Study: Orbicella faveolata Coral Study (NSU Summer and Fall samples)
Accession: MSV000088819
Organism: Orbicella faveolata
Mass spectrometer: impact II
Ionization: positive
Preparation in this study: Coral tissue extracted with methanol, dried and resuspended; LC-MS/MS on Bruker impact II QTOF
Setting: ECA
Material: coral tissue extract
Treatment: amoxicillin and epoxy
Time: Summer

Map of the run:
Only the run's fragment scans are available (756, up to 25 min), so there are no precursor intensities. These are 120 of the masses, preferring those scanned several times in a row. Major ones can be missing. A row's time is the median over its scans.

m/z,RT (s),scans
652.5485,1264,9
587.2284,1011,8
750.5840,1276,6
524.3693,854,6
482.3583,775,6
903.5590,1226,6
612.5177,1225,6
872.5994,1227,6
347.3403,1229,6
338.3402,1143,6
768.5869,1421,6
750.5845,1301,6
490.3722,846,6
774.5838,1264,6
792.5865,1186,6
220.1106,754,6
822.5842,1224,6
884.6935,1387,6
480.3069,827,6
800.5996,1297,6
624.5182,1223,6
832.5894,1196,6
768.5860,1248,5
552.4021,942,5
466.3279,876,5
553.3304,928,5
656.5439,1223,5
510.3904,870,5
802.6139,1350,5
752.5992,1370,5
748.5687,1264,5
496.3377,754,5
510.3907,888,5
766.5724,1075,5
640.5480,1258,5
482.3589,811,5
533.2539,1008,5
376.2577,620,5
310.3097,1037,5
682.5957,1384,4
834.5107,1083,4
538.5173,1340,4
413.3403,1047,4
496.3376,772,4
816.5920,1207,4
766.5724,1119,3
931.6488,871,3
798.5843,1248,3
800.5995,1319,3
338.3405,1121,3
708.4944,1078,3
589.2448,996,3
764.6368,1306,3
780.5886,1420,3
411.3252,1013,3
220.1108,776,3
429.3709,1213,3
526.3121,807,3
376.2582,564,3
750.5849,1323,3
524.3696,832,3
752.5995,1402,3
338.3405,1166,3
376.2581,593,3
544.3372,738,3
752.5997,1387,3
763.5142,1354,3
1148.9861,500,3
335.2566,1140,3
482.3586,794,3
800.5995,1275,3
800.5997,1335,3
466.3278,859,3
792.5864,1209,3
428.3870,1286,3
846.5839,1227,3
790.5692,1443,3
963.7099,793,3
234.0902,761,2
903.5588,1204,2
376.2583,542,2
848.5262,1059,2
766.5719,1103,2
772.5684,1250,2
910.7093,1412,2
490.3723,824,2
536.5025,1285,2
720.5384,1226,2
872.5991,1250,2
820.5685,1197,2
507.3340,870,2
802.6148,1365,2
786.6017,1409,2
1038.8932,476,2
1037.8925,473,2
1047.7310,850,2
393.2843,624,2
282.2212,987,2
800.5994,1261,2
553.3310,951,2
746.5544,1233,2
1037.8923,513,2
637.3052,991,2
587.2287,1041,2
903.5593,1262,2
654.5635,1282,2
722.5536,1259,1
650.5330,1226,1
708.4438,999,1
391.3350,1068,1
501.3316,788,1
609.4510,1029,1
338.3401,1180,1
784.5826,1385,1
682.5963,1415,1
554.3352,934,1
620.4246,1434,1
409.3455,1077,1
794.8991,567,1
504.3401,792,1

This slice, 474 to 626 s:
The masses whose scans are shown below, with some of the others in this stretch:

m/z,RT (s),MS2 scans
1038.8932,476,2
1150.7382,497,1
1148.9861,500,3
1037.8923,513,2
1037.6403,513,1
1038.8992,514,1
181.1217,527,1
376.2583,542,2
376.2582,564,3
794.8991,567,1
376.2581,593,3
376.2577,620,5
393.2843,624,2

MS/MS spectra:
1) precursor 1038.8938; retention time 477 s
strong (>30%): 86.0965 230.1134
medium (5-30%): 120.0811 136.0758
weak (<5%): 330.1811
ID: By mass alone: 136.0758 C8H10NO+, 120.0811 C8H10N+, 86.0965 C5H12N+. Possible markers: 86.0965 (leucine or isoleucine immonium).

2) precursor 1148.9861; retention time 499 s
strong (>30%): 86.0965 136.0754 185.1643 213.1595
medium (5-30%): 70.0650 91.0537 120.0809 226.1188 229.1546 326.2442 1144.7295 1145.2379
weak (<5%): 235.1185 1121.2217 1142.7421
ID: By mass alone: 120.0809 C8H10N+, 91.0537 C7H7+, 86.0965 C5H12N+, 70.0650 C4H8N+. Possible markers: 120.0809 (phenylalanine immonium), 86.0965 (leucine or isoleucine immonium).

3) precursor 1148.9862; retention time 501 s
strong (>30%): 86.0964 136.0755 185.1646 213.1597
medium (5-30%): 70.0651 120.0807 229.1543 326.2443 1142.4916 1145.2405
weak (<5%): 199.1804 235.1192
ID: By mass alone: 120.0807 C8H10N+, 86.0964 C5H12N+, 70.0651 C4H8N+. Possible markers: 120.0807 (phenylalanine immonium), 86.0964 (leucine or isoleucine immonium).

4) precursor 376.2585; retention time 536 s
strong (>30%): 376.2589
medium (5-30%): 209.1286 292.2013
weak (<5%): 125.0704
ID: Tentatively CC(C)(C)C(=O)Nc1cc(NC(=O)C(C)(C)C)cc(NC(=O)C(C)(C)C)c1 (C21H33N3O3, [M+H]+).
Chance of each structure for C21H33N3O3 [M+H]+: 0.53 CC(C)(C)C(=O)Nc1cc(NC(=O)C(C)(C)C)cc(NC(=O)C(C)(C)C)c1 | 0.12 N-[3,5-bis(3-methylbutanoylamino)phenyl]-3-methylbutanamide, CC(C)CC(=O)Nc1cc(NC(=O)CC(C)C)cc(NC(=O)CC(C)C)c1 | 0.35 not listed
Peaks: 376.2589 = precursor | 292.2013 = C16H26N3O2+ | 209.1286 = C11H17N2O2+ | 125.0704 = C6H9N2O+

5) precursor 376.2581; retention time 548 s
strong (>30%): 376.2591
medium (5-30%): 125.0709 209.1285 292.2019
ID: Tentatively CC(C)(C)C(=O)Nc1cc(NC(=O)C(C)(C)C)cc(NC(=O)C(C)(C)C)c1 (C21H33N3O3, [M+H]+).
Chance of each structure for C21H33N3O3 [M+H]+: 0.53 CC(C)(C)C(=O)Nc1cc(NC(=O)C(C)(C)C)cc(NC(=O)C(C)(C)C)c1 | 0.12 N-[3,5-bis(3-methylbutanoylamino)phenyl]-3-methylbutanamide, CC(C)CC(=O)Nc1cc(NC(=O)CC(C)C)cc(NC(=O)CC(C)C)c1 | 0.35 not listed
Peaks: 376.2591 = precursor | 292.2019 = C16H26N3O2+ | 209.1285 = C11H17N2O2+ | 125.0709 = C6H9N2O+

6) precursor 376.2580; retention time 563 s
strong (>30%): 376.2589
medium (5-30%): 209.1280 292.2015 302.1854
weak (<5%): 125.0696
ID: [M+H]+ of C21H33N3O3, probably CC(C)(C)C(=O)Nc1cc(NC(=O)C(C)(C)C)cc(NC(=O)C(C)(C)C)c1.
Chance of each structure for C21H33N3O3 [M+H]+: 0.72 CC(C)(C)C(=O)Nc1cc(NC(=O)C(C)(C)C)cc(NC(=O)C(C)(C)C)c1 | 0.28 not listed
Peaks: 376.2589 = precursor | 302.1854 = C17H24N3O2+ | 292.2015 = C16H26N3O2+ (piece *Nc1cc(NC(=O)C(C)(C)C)cc(NC(=O)C(C)(C)C)c1) | 209.1280 = C11H17N2O2+

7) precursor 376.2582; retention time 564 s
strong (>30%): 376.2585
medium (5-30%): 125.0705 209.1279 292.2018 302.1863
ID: [M+H]+ of C21H33N3O3, probably CC(C)(C)C(=O)Nc1cc(NC(=O)C(C)(C)C)cc(NC(=O)C(C)(C)C)c1. Class: Benzene and substituted derivatives.
Chance of each structure for C21H33N3O3 [M+H]+: 0.72 CC(C)(C)C(=O)Nc1cc(NC(=O)C(C)(C)C)cc(NC(=O)C(C)(C)C)c1 | 0.28 not listed
Peaks: 376.2585 = precursor | 302.1863 = C17H24N3O2+ | 292.2018 = C16H26N3O2+ (piece *Nc1cc(NC(=O)C(C)(C)C)cc(NC(=O)C(C)(C)C)c1) | 209.1279 = C11H17N2O2+ | 125.0705 = C6H9N2O+

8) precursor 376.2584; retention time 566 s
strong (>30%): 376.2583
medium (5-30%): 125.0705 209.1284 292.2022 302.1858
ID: [M+H]+ of C21H33N3O3, probably CC(C)(C)C(=O)Nc1cc(NC(=O)C(C)(C)C)cc(NC(=O)C(C)(C)C)c1. Class: Benzene and substituted derivatives.
Chance of each structure for C21H33N3O3 [M+H]+: 0.72 CC(C)(C)C(=O)Nc1cc(NC(=O)C(C)(C)C)cc(NC(=O)C(C)(C)C)c1 | 0.28 not listed
Peaks: 376.2583 = precursor | 302.1858 = C17H24N3O2+ | 292.2022 = C16H26N3O2+ (piece *Nc1cc(NC(=O)C(C)(C)C)cc(NC(=O)C(C)(C)C)c1) | 209.1284 = C11H17N2O2+ | 125.0705 = C6H9N2O+

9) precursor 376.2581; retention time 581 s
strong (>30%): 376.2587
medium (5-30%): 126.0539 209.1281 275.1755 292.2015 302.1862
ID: Tentatively CC(C)(C)C(=O)Nc1cc(NC(=O)C(C)(C)C)cc(NC(=O)C(C)(C)C)c1 (C21H33N3O3, [M+H]+).
Chance of each structure for C21H33N3O3 [M+H]+: 0.52 CC(C)(C)C(=O)Nc1cc(NC(=O)C(C)(C)C)cc(NC(=O)C(C)(C)C)c1 | 0.06 CC(C)CC(=O)Nc1cc(NC(=O)C(C)(C)C)cc(NC(=O)C(C)(C)C)c1 | 0.06 N-tert-butyl-3,5-bis(3-methylbutanoylamino)benzamide, CC(C)CC(=O)Nc1cc(NC(=O)CC(C)C)cc(C(=O)NC(C)(C)C)c1 | 0.36 not listed
Peaks: 376.2587 = precursor | 302.1862 = C17H24N3O2+ | 292.2015 = C16H26N3O2+ | 275.1755 = C16H23N2O2+ | 209.1281 = C11H17N2O2+ | 126.0539 = C6H8NO2+

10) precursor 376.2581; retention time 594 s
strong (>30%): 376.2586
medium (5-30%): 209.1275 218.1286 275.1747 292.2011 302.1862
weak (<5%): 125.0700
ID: Tentatively CC(C)(C)C(=O)Nc1cc(NC(=O)C(C)(C)C)cc(NC(=O)C(C)(C)C)c1 (C21H33N3O3, [M+H]+). Class: Benzene and substituted derivatives.
Chance of each structure for C21H33N3O3 [M+H]+: 0.68 CC(C)(C)C(=O)Nc1cc(NC(=O)C(C)(C)C)cc(NC(=O)C(C)(C)C)c1 | 0.32 not listed
Peaks: 376.2586 = precursor | 302.1862 = C17H24N3O2+ | 292.2011 = C16H26N3O2+ | 275.1747 = C16H23N2O2+ | 218.1286 = C12H16N3O+ | 209.1275 = C11H17N2O2+ | 125.0700 = C6H9N2O+

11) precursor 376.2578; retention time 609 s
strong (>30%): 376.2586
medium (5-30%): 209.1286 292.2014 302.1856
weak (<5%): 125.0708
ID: [M+H]+ of C21H33N3O3, probably CC(C)(C)C(=O)Nc1cc(NC(=O)C(C)(C)C)cc(NC(=O)C(C)(C)C)c1.
Chance of each structure for C21H33N3O3 [M+H]+: 0.72 CC(C)(C)C(=O)Nc1cc(NC(=O)C(C)(C)C)cc(NC(=O)C(C)(C)C)c1 | 0.28 not listed
Peaks: 376.2586 = precursor | 302.1856 = C17H24N3O2+ | 292.2014 = C16H26N3O2+ (piece *Nc1cc(NC(=O)C(C)(C)C)cc(NC(=O)C(C)(C)C)c1) | 209.1286 = C11H17N2O2+ | 125.0708 = C6H9N2O+

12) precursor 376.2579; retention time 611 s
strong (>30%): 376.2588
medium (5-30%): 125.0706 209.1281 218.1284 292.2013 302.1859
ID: Tentatively CC(C)(C)C(=O)Nc1cc(NC(=O)C(C)(C)C)cc(NC(=O)C(C)(C)C)c1 (C21H33N3O3, [M+H]+).
Chance of each structure for C21H33N3O3 [M+H]+: 0.68 CC(C)(C)C(=O)Nc1cc(NC(=O)C(C)(C)C)cc(NC(=O)C(C)(C)C)c1 | 0.06 N-[3,5-bis(2-methylbutanoylamino)phenyl]-2-methylbutanamide, CCC(C)C(=O)Nc1cc(NC(=O)C(C)CC)cc(NC(=O)C(C)CC)c1 | 0.03 N-[3,5-bis(3-methylbutanoylamino)phenyl]-3-methylbutanamide, CC(C)CC(=O)Nc1cc(NC(=O)CC(C)C)cc(NC(=O)CC(C)C)c1 | 0.23 not listed
Peaks: 376.2588 = precursor | 302.1859 = C17H24N3O2+ | 292.2013 = C16H26N3O2+ | 218.1284 = C12H16N3O+ | 209.1281 = C11H17N2O2+ | 125.0706 = C6H9N2O+

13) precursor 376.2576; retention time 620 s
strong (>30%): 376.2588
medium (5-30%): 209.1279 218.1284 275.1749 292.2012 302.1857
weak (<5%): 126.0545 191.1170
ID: Tentatively CC(C)(C)C(=O)Nc1cc(NC(=O)C(C)(C)C)cc(NC(=O)C(C)(C)C)c1 (C21H33N3O3, [M+H]+). Class: Benzene and substituted derivatives.
Chance of each structure for C21H33N3O3 [M+H]+: 0.69 CC(C)(C)C(=O)Nc1cc(NC(=O)C(C)(C)C)cc(NC(=O)C(C)(C)C)c1 | 0.31 not listed
Peaks: 376.2588 = precursor | 302.1857 = C17H24N3O2+ | 292.2012 = C16H26N3O2+ | 275.1749 = C16H23N2O2+ | 218.1284 = C12H16N3O+ | 209.1279 = C11H17N2O2+ | 191.1170 = C11H15N2O+ | 126.0545 = C6H8NO2+

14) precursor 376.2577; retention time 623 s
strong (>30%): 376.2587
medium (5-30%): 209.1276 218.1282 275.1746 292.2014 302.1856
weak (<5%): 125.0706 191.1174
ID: Tentatively CC(C)(C)C(=O)Nc1cc(NC(=O)C(C)(C)C)cc(NC(=O)C(C)(C)C)c1 (C21H33N3O3, [M+H]+). Class: Benzene and substituted derivatives.
Chance of each structure for C21H33N3O3 [M+H]+: 0.69 CC(C)(C)C(=O)Nc1cc(NC(=O)C(C)(C)C)cc(NC(=O)C(C)(C)C)c1 | 0.31 not listed
Peaks: 376.2587 = precursor | 302.1856 = C17H24N3O2+ | 292.2014 = C16H26N3O2+ | 275.1746 = C16H23N2O2+ | 218.1282 = C12H16N3O+ | 209.1276 = C11H17N2O2+ | 191.1174 = C11H15N2O+ | 125.0706 = C6H9N2O+

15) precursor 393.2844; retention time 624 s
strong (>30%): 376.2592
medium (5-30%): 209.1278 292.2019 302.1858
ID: This mass peaks at the same time as that of scan 11, and the two masses fit one molecule, C21H33N3O3, as [M+H]+ there and [M+NH4]+ here. Tentatively CC(C)(C)C(=O)Nc1cc(NC(=O)C(C)(C)C)cc(NC(=O)C(C)(C)C)c1 (C21H33N3O3, [M+NH4]+). Class: Benzene and substituted derivatives.
Chance of each structure for C21H33N3O3 [M+NH4]+: 0.65 CC(C)(C)C(=O)Nc1cc(NC(=O)C(C)(C)C)cc(NC(=O)C(C)(C)C)c1 | 0.05 N-[3,5-bis(2-methylbutanoylamino)phenyl]-2-methylbutanamide, CCC(C)C(=O)Nc1cc(NC(=O)C(C)CC)cc(NC(=O)C(C)CC)c1 | 0.30 not listed
Peaks: 376.2592 = C21H34N3O3+ | 302.1858 = C19H26O3+• | 292.2019 = C16H26N3O2+ | 209.1278 = C11H17N2O2+

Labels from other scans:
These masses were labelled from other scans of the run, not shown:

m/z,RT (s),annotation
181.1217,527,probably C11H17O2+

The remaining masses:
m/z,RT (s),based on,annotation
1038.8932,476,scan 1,unlabelled
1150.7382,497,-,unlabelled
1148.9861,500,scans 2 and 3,unlabelled
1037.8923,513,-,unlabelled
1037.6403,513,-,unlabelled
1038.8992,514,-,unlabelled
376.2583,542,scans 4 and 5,"tentatively CC(C)(C)C(=O)Nc1cc(NC(=O)C(C)(C)C)cc(NC(=O)C(C)(C)C)c1, C21H33N3O3 [M+H]+, usually a lab contaminant"
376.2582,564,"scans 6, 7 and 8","likely CC(C)(C)C(=O)Nc1cc(NC(=O)C(C)(C)C)cc(NC(=O)C(C)(C)C)c1, C21H33N3O3 [M+H]+, usually a lab contaminant"
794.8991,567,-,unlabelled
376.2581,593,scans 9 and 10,"tentatively CC(C)(C)C(=O)Nc1cc(NC(=O)C(C)(C)C)cc(NC(=O)C(C)(C)C)c1, C21H33N3O3 [M+H]+, usually a lab contaminant"
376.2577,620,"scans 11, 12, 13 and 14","likely CC(C)(C)C(=O)Nc1cc(NC(=O)C(C)(C)C)cc(NC(=O)C(C)(C)C)c1, C21H33N3O3 [M+H]+, usually a lab contaminant"
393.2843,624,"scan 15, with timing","probably [M+NH4]+ of the molecule that gives 376.2577 (C21H33N3O3), usually a lab contaminant"

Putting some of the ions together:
- At 620 s, 2 masses probably come from one molecule, likely CC(C)(C)C(=O)Nc1cc(NC(=O)C(C)(C)C)cc(NC(=O)C(C)(C)C)c1 (C21H33N3O3), usually a lab contaminant: 376.2577 [M+H]+ and 393.2843 [M+NH4]+.